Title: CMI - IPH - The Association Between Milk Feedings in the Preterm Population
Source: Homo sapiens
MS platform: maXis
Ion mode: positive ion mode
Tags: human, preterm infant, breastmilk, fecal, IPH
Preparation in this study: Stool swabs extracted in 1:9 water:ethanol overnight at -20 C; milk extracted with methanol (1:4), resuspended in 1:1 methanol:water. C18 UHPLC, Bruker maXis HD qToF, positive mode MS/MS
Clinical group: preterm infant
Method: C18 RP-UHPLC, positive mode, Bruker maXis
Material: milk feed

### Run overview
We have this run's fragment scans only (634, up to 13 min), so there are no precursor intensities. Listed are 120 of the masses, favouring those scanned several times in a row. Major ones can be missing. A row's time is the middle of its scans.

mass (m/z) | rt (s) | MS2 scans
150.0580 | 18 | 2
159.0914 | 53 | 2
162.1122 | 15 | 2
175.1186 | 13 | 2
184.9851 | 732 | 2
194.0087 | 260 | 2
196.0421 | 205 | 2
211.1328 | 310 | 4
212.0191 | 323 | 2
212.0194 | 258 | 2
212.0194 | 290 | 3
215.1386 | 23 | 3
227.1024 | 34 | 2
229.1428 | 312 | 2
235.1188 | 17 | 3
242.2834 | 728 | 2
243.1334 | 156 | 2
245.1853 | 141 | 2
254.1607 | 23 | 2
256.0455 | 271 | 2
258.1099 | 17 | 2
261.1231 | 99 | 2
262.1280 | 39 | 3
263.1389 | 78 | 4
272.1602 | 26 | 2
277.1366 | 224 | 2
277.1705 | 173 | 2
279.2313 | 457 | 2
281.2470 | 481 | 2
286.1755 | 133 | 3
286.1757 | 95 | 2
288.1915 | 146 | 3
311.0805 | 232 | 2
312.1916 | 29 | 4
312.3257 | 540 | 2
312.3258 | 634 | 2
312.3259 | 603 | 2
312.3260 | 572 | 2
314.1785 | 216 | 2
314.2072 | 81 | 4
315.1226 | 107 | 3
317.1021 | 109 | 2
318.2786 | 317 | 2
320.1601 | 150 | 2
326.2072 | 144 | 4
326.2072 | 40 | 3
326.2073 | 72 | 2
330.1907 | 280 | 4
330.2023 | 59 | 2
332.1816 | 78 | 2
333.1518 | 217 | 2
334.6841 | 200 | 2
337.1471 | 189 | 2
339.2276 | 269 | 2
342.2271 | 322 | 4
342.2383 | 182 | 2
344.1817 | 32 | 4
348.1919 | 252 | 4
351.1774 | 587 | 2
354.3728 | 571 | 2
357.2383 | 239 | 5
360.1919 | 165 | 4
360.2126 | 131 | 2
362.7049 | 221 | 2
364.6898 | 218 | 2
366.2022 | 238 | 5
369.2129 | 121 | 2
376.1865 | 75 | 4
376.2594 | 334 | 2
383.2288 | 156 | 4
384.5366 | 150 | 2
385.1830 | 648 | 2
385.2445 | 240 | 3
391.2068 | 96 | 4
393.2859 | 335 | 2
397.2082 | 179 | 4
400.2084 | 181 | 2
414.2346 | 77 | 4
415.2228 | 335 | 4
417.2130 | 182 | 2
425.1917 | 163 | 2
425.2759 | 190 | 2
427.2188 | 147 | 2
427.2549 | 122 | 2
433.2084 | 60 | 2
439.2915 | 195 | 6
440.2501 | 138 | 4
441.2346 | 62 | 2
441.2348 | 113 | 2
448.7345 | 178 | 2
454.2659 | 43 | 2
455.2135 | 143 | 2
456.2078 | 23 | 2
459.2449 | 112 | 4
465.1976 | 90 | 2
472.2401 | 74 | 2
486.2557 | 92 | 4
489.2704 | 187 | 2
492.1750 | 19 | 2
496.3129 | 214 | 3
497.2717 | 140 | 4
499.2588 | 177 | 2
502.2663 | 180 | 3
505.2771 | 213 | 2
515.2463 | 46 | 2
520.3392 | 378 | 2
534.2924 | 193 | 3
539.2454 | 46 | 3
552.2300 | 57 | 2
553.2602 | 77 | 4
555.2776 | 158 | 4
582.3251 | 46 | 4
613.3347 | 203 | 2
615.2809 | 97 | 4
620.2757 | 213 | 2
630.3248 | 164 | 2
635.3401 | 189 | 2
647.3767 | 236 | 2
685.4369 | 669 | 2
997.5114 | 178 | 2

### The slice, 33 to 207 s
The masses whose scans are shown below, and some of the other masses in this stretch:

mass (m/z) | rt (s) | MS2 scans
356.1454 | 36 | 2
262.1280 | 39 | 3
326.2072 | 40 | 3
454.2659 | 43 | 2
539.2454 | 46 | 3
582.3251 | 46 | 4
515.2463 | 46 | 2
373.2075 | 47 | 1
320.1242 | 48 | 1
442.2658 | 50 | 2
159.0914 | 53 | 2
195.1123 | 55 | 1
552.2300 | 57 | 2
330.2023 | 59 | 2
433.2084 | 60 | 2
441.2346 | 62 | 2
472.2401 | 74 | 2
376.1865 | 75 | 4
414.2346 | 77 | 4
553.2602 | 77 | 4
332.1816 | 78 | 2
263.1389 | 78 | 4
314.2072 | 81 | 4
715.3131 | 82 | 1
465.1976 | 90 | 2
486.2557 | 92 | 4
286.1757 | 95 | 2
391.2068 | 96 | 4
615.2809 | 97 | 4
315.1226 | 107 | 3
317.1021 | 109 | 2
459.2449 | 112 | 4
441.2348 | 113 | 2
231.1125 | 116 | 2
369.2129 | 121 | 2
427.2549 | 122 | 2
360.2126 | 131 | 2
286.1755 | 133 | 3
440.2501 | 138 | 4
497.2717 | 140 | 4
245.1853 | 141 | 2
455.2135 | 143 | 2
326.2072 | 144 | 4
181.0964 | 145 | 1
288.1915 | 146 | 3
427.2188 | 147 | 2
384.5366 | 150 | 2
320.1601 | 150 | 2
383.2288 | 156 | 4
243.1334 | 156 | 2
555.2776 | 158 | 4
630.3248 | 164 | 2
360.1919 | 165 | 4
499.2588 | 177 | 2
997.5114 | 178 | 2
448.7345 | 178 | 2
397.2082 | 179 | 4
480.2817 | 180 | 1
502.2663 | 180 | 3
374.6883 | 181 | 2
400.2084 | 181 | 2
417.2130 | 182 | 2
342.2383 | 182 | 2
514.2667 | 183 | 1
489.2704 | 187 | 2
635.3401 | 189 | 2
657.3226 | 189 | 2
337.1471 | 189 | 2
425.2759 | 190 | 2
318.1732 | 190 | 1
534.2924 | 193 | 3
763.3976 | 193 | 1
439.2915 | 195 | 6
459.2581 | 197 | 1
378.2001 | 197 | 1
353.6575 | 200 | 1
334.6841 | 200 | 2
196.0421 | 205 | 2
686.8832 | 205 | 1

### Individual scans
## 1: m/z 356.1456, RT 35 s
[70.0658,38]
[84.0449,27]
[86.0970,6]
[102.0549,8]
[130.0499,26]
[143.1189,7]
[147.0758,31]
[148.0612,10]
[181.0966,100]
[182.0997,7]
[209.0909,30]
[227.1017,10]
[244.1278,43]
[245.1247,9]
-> Ion C15H22N3O7+, likely [M+H]+ of C15H21N3O7; structure open. Estimated probability 0.90.
Annotated peaks: 244.1278 C10H18N3O4+ (loss of C5H4O3); 227.1017 C10H15N2O4+ (loss of C5H7NO3); 209.0909 C10H13N2O3+ (loss of C5H9NO4); 181.0966 C9H13N2O2+ (loss of C6H9NO5); 147.0758 C5H11N2O3+; 130.0499 C5H8NO3+; 102.0549 C4H8NO2+; 86.0970 C5H12N+; 84.0449 C4H6NO+; 70.0658 C4H8N+
Ranked candidates for C15H21N3O7 [M+H]+: O=C(O)CCC(NC(=O)C1CCCN1C(=O)C1CCC(=O)N1)C(=O)O (in silico), p=15%; other, p=85%

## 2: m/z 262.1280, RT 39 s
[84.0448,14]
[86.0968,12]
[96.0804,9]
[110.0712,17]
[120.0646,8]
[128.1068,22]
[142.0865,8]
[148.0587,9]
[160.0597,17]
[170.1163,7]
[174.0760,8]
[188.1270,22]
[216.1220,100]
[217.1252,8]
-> Ion C11H20NO6+, likely [M+H]+ of C11H19NO6; structure open. Estimated probability 0.87. Likely class: Carboxylic acids and derivatives.
Annotated peaks: 216.1220 C10H18NO4+ (loss of CH2O2); 188.1270 C9H18NO3+ (loss of C2H2O3); 174.0760 C7H12NO4+ (loss of C4H8O2); 170.1163 C9H16NO2+ (loss of C2H4O4); 160.0597 C6H10NO4+ (loss of C5H10O2); 142.0865 C7H12NO2+ (loss of C4H8O4); 128.1068 C7H14NO+ (loss of C4H6O5); 120.0646 C4H10NO3+ (loss of C7H10O3); 96.0804 C6H10N+ (loss of C5H10O6); 86.0968 C5H12N+ (loss of C6H8O6); 84.0448 C4H6NO+ (loss of C7H14O5)
Ranked candidates for C11H19NO6 [M+H]+: Leucinopine, CC(C)CC(NC(CCC(=O)O)C(=O)O)C(=O)O, p=8%; Isoleucinopine, CCC(C)C(NC(CCC(=O)O)C(=O)O)C(=O)O, p=4%; other, p=88%

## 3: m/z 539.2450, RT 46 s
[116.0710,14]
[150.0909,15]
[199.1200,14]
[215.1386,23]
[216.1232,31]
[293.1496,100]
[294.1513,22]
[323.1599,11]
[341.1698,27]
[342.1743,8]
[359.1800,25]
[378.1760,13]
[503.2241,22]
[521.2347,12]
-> Ion C22H39N2O13+, likely [M+H]+ of C22H38N2O13; structure open. Estimated probability 0.89.
Annotated peaks: 521.2347 C22H37N2O12+ (loss of H2O); 503.2241 C22H35N2O11+ (loss of 2 H2O); 378.1760 C16H28NO9+ (loss of C6H11NO4); 359.1800 C16H27N2O7+ (loss of C6H12O6); 341.1698 C16H25N2O6+ (loss of C6H14O7); 293.1496 C15H21N2O4+; 216.1232 C10H18NO4+; 215.1386 C10H19N2O3+; 150.0909 C9H12NO+; 116.0710 C5H10NO2+

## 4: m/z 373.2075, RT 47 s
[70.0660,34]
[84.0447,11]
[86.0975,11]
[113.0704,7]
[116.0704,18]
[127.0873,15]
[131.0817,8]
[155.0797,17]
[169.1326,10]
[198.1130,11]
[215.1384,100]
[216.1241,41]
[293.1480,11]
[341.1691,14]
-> Ion C16H29N4O6+, likely [M+H]+ of C16H28N4O6; structure open. Estimated probability 0.95. Likely class: Polypeptides.
Annotated peaks: 293.1480 C15H21N2O4+; 215.1384 C10H19N2O3+ (loss of C6H10N2O3); 198.1130 C10H16NO3+ (loss of C6H13N3O3); 169.1326 C9H17N2O+; 131.0817 C5H11N2O2+; 116.0704 C5H10NO2+; 113.0704 C5H9N2O+; 84.0447 C4H6NO+
Ranked candidates for C16H28N4O6 [M+H]+: CC(C)C(NC(=O)C1CCCN1C(=O)C(NC(=O)CN)C(C)O)C(=O)O (in silico), p=12%; other, p=88%

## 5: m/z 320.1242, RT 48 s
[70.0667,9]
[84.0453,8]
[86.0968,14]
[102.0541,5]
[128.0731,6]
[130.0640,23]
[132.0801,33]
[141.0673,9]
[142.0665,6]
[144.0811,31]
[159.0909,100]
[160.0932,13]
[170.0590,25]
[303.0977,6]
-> Tentatively Tryptophyl-Aspartate, NC(Cc1c[nH]c2ccccc12)C(=O)NC(CC(=O)O)C(=O)O or a related isomer (C15H17N3O5, [M+H]+). Estimated probability 0.68. Likely class: Carboxylic acids and derivatives.
Annotated peaks: 303.0977 C15H15N2O5+ (loss of NH3); 170.0590 C11H8NO+ (loss of C4H10N2O4); 159.0909 C10H11N2+ (loss of C5H7NO5); 144.0811 C10H10N+ (loss of C5H8N2O5); 132.0801 C9H10N+ (loss of C6H8N2O5); 130.0640 C9H8N+ (loss of C6H10N2O5); 102.0541 C4H8NO2+; 86.0968 C5H12N+

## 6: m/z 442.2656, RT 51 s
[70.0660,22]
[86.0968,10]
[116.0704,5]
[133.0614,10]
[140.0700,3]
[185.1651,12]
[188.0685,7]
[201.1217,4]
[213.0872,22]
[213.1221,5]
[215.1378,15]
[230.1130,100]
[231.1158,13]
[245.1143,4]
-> Ion C20H36N5O6+, likely [M+H]+ of C20H35N5O6; structure open. Estimated probability 0.93.
Annotated peaks: 230.1130 C9H16N3O4+; 215.1378 C10H19N2O3+; 213.1221 C10H17N2O3+; 213.0872 C9H13N2O4+; 185.1651 C10H21N2O+; 133.0614 C4H9N2O3+; 116.0704 C5H10NO2+; 86.0968 C5H12N+
Ranked candidates for C20H35N5O6 [M+H]+: CCC(C)C(N)C(=O)NC(C(=O)N1CCCC1C(=O)NC(CC(N)=O)C(=O)O)C(C)C (in silico), p=10%; CC(C)CC(N)C(=O)NC(C(=O)N1CCCC1C(=O)NC(CC(N)=O)C(=O)O)C(C)C (in silico), p=7%; other, p=83%

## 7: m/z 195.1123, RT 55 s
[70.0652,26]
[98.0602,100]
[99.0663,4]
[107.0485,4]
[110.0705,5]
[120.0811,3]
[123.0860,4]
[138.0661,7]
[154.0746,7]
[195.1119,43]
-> The ion is C10H15N2O2+. Estimated probability 1.00.
Annotated peaks: 195.1119 C10H15N2O2+ (precursor); 107.0485 C7H7O+ (loss of C3H8N2O); 98.0602 C5H8NO+ (loss of C5H7NO); 70.0652 C4H8N+ (loss of C6H7NO2)

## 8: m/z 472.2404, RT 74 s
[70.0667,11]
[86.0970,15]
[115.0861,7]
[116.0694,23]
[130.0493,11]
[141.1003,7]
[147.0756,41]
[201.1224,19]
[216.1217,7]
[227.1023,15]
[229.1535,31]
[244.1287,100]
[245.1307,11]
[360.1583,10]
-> Ion C20H34N5O8+, likely [M+H]+ of C20H33N5O8; structure open. Estimated probability 0.98. Likely class: Polypeptides.
Annotated peaks: 244.1287 C10H18N3O4+; 229.1535 C11H21N2O3+; 227.1023 C10H15N2O4+; 216.1217 C10H18NO4+; 201.1224 C9H17N2O3+; 147.0756 C5H11N2O3+; 130.0493 C5H8NO3+; 115.0861 C5H11N2O+; 86.0970 C5H12N+

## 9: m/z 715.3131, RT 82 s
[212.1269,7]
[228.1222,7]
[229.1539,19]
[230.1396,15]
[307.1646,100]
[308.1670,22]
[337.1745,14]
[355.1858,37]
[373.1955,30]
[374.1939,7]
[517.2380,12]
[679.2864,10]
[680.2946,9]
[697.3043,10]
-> Formula only (level 4): C40H39FN8O4, [M+H]+.
Annotated peaks: 697.3043 C40H38FN8O3+ (loss of H2O); 680.2946 C40H38N7O4+ (loss of H2FN); 679.2864 C40H37N7O4+•; 337.1745 C10H22FN8O4+; 229.1539 C11H21N2O3+; 228.1222 C11H18NO4+

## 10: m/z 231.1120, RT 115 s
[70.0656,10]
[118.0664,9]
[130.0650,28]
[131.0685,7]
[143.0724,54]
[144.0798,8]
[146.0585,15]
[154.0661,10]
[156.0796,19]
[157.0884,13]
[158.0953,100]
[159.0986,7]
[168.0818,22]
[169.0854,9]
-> Neutral formula C13H14N2O2 ([M+H]+); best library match Tetrahydroharman-3-carboxylic acid, SMILES CC1NC(C(=O)O)Cc2c1[nH]c1ccccc21. Compound class: Alkaloids and derivatives > Harmala alkaloids.
Annotated peaks: 158.0953 C11H12N+ (loss of C2H3NO2); 157.0884 C11H11N+•; 156.0796 C11H10N+ (loss of C2H5NO2); 144.0798 C10H10N+ (loss of C3H5NO2); 143.0724 C10H9N+•; 130.0650 C9H8N+ indolylmethyl (quinolinium)

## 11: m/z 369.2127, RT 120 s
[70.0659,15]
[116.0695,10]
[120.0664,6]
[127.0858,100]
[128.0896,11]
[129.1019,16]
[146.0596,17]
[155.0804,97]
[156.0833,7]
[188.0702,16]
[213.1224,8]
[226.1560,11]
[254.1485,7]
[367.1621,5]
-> Ion C17H29N4O5+, likely [M+H]+ of C17H28N4O5; structure open. Estimated probability 0.99. Likely class: Polypeptides.
Annotated peaks: 254.1485 C12H20N3O3+ (loss of C5H9NO2); 213.1224 C10H17N2O3+ (loss of C7H12N2O2); 188.0702 C11H10NO2+; 155.0804 C7H11N2O2+; 146.0596 C9H8NO+; 129.1019 C6H13N2O+; 127.0858 C6H11N2O+; 116.0695 C5H10NO2+; 70.0659 C4H8N+
Ranked candidates for C17H28N4O5 [M+H]+: CC(C)C(NC(=O)C1CCCN1C(=O)CN)C(=O)N1CCCC1C(=O)O (in silico), p=18%; other, p=82%

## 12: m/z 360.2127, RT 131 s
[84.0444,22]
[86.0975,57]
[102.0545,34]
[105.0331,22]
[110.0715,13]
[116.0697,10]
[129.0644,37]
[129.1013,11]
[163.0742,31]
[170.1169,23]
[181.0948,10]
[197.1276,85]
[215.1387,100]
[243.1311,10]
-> Ion C16H30N3O6+, likely [M+H]+ of C16H29N3O6; structure open. Estimated probability 0.97.
Annotated peaks: 215.1387 C10H19N2O3+ (loss of C6H11NO3); 197.1276 C10H17N2O2+ (loss of C6H13NO4); 170.1169 C9H16NO2+ (loss of C7H14N2O4); 163.0742 C10H11O2+; 129.1013 C6H13N2O+; 116.0697 C5H10NO2+; 110.0715 C5H8N3+; 105.0331 C7H5O+; 102.0545 C4H8NO2+; 84.0444 C4H6NO+
Ranked candidates for C16H29N3O6 [M+H]+: Glu-Ile-Val, CCC(C)C(NC(=O)C(N)CCC(=O)O)C(=O)NC(C(=O)O)C(C)C, p=12%; Glu-Leu-Val, CC(C)CC(NC(=O)C(N)CCC(=O)O)C(=O)NC(C(=O)O)C(C)C, p=8%; other, p=80%

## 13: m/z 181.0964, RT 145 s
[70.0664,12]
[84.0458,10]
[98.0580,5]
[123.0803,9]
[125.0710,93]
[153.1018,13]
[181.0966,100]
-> The ion is C9H13N2O2+. May be an in-source fragment. Estimated probability 1.00.
Annotated peaks: 181.0966 C9H13N2O2+ (precursor); 153.1018 C8H13N2O+ (loss of CO); 125.0710 C6H9N2O+ (loss of C3H4O); 123.0803 C8H11O+ (loss of CH2N2O)

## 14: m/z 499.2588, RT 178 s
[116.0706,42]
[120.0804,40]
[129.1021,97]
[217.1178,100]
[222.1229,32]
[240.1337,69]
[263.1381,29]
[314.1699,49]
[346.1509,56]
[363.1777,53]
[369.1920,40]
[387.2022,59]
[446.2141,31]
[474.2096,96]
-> Low-mass fragments fit 129.1021 C6H13N2O+, 120.0804 C8H10N+, 116.0706 C5H10NO2+. Often a marker: 120.0804 (phenylalanine immonium); isomers are possible. Formula: undetermined. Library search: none.

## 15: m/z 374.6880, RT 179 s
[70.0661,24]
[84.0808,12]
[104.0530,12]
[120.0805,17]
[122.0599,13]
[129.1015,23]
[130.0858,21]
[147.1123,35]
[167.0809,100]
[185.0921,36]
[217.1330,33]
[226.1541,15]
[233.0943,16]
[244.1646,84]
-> Low-mass fragments fit 147.1123 C6H15N2O2+, 130.0858 C6H12NO2+, 122.0599 C7H8NO+, 120.0805 C8H10N+, 84.0808 C5H10N+. Often a marker: 120.0805 (phenylalanine immonium); isomers are possible. Formula: undetermined. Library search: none.

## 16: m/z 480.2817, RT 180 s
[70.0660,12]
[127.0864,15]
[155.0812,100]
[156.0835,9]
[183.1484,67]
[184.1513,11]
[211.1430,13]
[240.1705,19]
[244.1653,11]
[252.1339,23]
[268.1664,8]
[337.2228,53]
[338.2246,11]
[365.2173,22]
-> Tentatively CCC(C)C(NC(=O)C1CCCN1C(=O)CNC(=O)C1CCCN1)C(=O)N1CCCC1C(=O)O or a related isomer (C23H37N5O6, [M+H]+). Estimated probability 0.56. Likely class: Polypeptides.
Annotated peaks: 365.2173 C18H29N4O4+ (loss of C5H9NO2); 337.2228 C17H29N4O3+ (loss of C6H9NO3); 252.1339 C12H18N3O3+; 244.1653 C11H22N3O3+; 240.1705 C12H22N3O2+; 211.1430 C11H19N2O2+; 183.1484 C10H19N2O+; 155.0812 C7H11N2O2+; 127.0864 C6H11N2O+; 70.0660 C4H8N+

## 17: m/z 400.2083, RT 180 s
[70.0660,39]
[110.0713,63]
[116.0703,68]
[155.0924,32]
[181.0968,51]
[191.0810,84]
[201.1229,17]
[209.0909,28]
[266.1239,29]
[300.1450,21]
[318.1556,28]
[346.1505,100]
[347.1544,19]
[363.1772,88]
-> Low-mass fragments fit 155.0924 C6H11N4O+, 116.0703 C5H10NO2+. Formula: undetermined. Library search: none.

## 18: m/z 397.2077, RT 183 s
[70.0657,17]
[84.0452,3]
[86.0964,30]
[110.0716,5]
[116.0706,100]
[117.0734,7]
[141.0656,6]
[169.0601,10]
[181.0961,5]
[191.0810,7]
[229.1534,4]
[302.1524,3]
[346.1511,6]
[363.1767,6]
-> Ion C18H29N4O6+, likely [M+H]+ of C18H28N4O6; structure open. Estimated probability 0.84. Likely class: Polypeptides.
Annotated peaks: 229.1534 C11H21N2O3+ (loss of C7H8N2O3); 191.0810 C10H11N2O2+; 181.0961 C9H13N2O2+; 169.0601 C7H9N2O3+; 141.0656 C6H9N2O2+; 116.0706 C5H10NO2+; 110.0716 C5H8N3+; 86.0964 C5H12N+; 70.0657 C4H8N+
Ranked candidates for C18H28N4O6 [M+H]+: CC(C)CC(NC(=O)CNC(=O)C1CCC(=O)N1)C(=O)N1CCCC1C(=O)O (in silico), p=14%; CCC(C)C(NC(=O)CNC(=O)C1CCC(=O)N1)C(=O)N1CCCC1C(=O)O (in silico), p=6%; other, p=80%

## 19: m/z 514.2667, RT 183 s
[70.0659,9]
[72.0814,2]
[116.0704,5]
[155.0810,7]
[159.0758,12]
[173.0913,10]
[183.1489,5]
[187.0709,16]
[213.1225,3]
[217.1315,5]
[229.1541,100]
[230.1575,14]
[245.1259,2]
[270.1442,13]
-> Tentative composition C26H36N5O6+. This scan alone may not settle the call. Estimated probability 0.68.
Annotated peaks: 270.1442 C12H20N3O4+; 229.1541 C11H21N2O3+; 187.0709 C7H11N2O4+; 183.1489 C10H19N2O+; 173.0913 C7H13N2O3+; 159.0758 C6H11N2O3+; 155.0810 C7H11N2O2+; 116.0704 C5H10NO2+; 70.0659 C4H8N+
Ranked candidates for C26H35N5O6 [M+H]+: O=C(NC(Cc1ccccc1)C(=O)N1CCCC1C(=O)NCC(=O)N1CCCC1C(=O)O)C1CCCN1 (in silico), p=14%; other, p=86%

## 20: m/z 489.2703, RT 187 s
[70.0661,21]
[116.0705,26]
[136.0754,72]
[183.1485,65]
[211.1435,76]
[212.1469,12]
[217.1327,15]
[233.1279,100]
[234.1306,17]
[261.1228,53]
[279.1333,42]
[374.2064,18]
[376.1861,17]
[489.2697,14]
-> Tentatively CC(C)CC(N)C(=O)N1CCCC1C(=O)NC(Cc1ccc(O)cc1)C(=O)N1CCCC1C(=O)O or a related isomer (C25H36N4O6, [M+H]+). Estimated probability 0.53. Likely class: Polypeptides.
Annotated peaks: 489.2697 C25H37N4O6+ (precursor); 376.1861 C19H26N3O5+ (loss of C6H11NO); 374.2064 C20H28N3O4+ (loss of C5H9NO2); 279.1333 C14H19N2O4+; 261.1228 C14H17N2O3+; 233.1279 C13H17N2O2+; 217.1327 C13H17N2O+; 211.1435 C11H19N2O2+; 183.1485 C10H19N2O+; 136.0754 C8H10NO+; 116.0705 C5H10NO2+
Ranked candidates for C25H36N4O6 [M+H]+: CC(C)CC(N)C(=O)N1CCCC1C(=O)NC(Cc1ccc(O)cc1)C(=O)N1CCCC1C(=O)O, p=34%; CCC(C)C(N)C(=O)N1CCCC1C(=O)NC(Cc1ccc(O)cc1)C(=O)N1CCCC1C(=O)O (in silico), p=6%; other, p=60%

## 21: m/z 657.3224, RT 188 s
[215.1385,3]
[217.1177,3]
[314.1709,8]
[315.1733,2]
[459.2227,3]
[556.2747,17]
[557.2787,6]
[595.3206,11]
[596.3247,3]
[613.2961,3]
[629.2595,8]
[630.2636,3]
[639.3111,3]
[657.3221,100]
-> Ion C30H46N6NaO9+, likely [M+Na]+ of C30H46N6O9; structure open. Another ion of the same compound would help confirm this. Estimated probability 0.86.
Annotated peaks: 657.3221 C30H46N6NaO9+ (precursor); 639.3111 C30H44N6NaO8+ (loss of H2O); 595.3206 C29H44N6NaO6+ (loss of CH2O3); 215.1385 C10H19N2O3+

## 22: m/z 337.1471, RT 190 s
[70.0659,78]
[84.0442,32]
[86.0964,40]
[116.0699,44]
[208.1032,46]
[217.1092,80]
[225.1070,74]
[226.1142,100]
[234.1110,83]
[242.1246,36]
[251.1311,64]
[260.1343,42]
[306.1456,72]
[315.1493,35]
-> Low-mass fragments fit 116.0699 C5H10NO2+, 86.0964 C5H12N+, 84.0442 C4H6NO+. Often a marker: 86.0964 (leucine or isoleucine immonium), 84.0442 (glutamate or glutamine fragment); isomers are possible. Formula: undetermined. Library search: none.

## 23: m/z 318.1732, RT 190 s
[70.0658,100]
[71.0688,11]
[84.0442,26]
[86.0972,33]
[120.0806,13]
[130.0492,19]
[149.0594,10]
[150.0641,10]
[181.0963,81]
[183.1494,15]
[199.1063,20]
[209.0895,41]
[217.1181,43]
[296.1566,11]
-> Low-mass fragments fit 130.0492 C5H8NO3+, 120.0806 C8H10N+, 84.0442 C4H6NO+. Often a marker: 84.0442 (glutamate or glutamine fragment); isomers are possible. Formula: undetermined. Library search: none.

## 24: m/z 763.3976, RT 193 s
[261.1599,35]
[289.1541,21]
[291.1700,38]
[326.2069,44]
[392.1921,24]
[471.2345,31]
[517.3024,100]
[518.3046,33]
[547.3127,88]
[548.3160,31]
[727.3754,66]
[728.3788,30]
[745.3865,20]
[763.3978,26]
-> Losses from the precursor: H2O to 745.3865, 2 H2O to 727.3754. Formula: undetermined. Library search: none.

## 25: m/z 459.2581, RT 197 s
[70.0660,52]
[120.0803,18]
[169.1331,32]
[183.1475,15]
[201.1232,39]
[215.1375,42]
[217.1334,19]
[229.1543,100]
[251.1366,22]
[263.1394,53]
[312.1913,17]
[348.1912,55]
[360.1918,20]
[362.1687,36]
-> Tentative composition C24H35N4O5+. This scan alone may not settle the call. Estimated probability 0.60.
Annotated peaks: 362.1687 C18H24N3O5+ (loss of C6H11N); 360.1918 C19H26N3O4+ (loss of C5H9NO); 348.1912 C18H26N3O4+ (loss of C6H9NO); 312.1913 C15H26N3O4+ (loss of C9H9NO); 263.1394 C14H19N2O3+ (loss of C10H16N2O2); 229.1543 C11H21N2O3+; 217.1334 C13H17N2O+; 201.1232 C9H17N2O3+; 169.1331 C9H17N2O+; 120.0803 C8H10N+; 70.0660 C4H8N+

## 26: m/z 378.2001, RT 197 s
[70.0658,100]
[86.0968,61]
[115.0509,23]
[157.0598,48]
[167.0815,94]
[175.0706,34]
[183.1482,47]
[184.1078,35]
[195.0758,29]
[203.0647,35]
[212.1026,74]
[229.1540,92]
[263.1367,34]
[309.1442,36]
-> Likely magnesium adduct ion: MgC18H30N2O5+. Estimated probability 0.60.

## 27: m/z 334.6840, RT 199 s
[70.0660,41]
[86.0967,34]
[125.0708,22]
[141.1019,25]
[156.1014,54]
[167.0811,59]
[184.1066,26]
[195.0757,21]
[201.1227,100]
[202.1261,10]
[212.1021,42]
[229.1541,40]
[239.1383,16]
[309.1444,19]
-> Low-mass fragments fit 125.0708 C6H9N2O+, 86.0967 C5H12N+. Often a marker: 86.0967 (leucine or isoleucine immonium); isomers are possible. Formula: undetermined. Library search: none.

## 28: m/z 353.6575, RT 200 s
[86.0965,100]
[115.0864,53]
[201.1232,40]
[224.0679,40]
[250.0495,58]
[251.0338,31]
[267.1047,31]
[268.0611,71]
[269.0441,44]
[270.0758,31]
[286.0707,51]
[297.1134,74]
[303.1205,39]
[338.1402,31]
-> Low-mass fragments fit 115.0864 C5H11N2O+, 86.0965 C5H12N+. Often a marker: 86.0965 (leucine or isoleucine immonium); isomers are possible. Formula: undetermined. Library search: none.

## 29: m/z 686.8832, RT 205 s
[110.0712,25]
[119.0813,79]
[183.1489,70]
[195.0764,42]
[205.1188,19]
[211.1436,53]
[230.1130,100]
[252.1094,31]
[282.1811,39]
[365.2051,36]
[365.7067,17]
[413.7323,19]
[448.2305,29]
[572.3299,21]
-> Low-mass fragments fit 119.0813 C4H11N2O2+, 110.0712 C5H8N3+. Often a marker: 110.0712 (histidine immonium); isomers are possible. Formula: undetermined. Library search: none.

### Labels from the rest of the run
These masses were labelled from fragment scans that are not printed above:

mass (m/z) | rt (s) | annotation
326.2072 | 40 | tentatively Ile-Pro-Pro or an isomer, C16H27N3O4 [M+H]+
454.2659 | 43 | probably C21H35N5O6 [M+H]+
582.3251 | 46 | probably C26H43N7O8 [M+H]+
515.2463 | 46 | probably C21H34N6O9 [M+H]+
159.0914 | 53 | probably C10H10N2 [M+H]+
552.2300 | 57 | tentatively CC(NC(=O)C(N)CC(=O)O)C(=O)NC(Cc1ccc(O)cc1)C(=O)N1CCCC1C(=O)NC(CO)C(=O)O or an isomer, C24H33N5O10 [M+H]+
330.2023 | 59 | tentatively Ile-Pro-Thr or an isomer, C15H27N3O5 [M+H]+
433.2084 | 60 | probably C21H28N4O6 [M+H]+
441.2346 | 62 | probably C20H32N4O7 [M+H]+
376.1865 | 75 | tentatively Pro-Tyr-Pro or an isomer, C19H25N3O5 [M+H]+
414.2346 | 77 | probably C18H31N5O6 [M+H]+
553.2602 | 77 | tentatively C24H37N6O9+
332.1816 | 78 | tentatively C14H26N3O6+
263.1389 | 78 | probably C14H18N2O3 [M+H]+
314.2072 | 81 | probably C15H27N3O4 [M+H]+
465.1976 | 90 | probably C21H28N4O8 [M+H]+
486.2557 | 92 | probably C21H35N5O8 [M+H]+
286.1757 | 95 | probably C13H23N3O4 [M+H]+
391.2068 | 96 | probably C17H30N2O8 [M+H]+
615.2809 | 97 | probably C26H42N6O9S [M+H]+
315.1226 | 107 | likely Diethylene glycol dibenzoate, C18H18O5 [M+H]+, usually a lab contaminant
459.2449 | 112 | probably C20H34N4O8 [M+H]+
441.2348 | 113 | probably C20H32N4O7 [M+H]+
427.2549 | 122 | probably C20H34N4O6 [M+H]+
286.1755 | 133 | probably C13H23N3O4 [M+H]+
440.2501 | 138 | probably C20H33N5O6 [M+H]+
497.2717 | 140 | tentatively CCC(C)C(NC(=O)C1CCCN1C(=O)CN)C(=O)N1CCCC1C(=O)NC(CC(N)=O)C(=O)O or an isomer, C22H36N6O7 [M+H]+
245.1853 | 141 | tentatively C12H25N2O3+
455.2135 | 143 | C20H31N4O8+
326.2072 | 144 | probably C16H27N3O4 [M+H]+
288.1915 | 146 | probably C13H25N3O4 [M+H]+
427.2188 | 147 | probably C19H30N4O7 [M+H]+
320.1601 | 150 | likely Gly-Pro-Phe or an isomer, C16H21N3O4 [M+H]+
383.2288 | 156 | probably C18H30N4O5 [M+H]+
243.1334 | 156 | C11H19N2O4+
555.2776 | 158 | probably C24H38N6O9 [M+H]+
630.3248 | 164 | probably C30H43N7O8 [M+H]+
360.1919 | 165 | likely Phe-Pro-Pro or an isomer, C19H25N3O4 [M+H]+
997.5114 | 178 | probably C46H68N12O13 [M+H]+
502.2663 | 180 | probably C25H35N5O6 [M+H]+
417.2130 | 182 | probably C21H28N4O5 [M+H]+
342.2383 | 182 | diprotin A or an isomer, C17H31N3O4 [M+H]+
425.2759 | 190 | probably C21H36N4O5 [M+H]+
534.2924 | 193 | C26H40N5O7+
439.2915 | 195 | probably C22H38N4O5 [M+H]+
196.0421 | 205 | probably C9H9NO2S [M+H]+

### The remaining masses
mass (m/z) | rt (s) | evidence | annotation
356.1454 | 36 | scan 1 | probably C15H21N3O7 [M+H]+
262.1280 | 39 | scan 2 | probably C11H19NO6 [M+H]+
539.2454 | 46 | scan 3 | probably C22H38N2O13 [M+H]+
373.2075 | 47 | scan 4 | probably C16H28N4O6 [M+H]+
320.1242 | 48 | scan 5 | tentatively Tryptophyl-Aspartate or an isomer, C15H17N3O5 [M+H]+
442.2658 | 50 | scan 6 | probably C20H35N5O6 [M+H]+
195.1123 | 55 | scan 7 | C10H15N2O2+
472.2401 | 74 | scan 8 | probably C20H33N5O8 [M+H]+
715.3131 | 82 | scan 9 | probably C40H39FN8O4 [M+H]+
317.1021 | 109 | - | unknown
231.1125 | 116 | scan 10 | putatively Tetrahydroharman-3-carboxylic acid, C13H14N2O2 [M+H]+
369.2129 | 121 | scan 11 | probably C17H28N4O5 [M+H]+
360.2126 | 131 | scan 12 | probably C16H29N3O6 [M+H]+
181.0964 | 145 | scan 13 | C9H13N2O2+
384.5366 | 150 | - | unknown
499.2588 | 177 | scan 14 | unknown
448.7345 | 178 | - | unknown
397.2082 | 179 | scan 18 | probably C18H28N4O6 [M+H]+
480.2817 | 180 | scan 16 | tentatively CCC(C)C(NC(=O)C1CCCN1C(=O)CNC(=O)C1CCCN1)C(=O)N1CCCC1C(=O)O or an isomer, C23H37N5O6 [M+H]+
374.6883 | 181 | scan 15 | unknown
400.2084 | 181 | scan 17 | unknown
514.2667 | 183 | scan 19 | tentatively C26H36N5O6+
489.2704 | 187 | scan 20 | tentatively CC(C)CC(N)C(=O)N1CCCC1C(=O)NC(Cc1ccc(O)cc1)C(=O)N1CCCC1C(=O)O or an isomer, C25H36N4O6 [M+H]+
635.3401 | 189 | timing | probably [M+H]+ of the molecule that gives 657.3226 (C30H46N6O9)
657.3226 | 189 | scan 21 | probably C30H46N6O9 [M+Na]+
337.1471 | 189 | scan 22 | unknown
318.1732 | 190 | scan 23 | unknown
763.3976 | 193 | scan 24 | unknown
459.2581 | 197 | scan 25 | tentatively C24H35N4O5+
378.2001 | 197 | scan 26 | probably a magnesium adduct ion
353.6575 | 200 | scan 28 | unknown
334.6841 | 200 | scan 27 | unknown
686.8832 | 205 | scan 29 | unknown

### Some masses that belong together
- At 189 s, 2 masses probably come from one molecule, C30H46N6O9: 657.3226 [M+Na]+ and 635.3401 [M+H]+.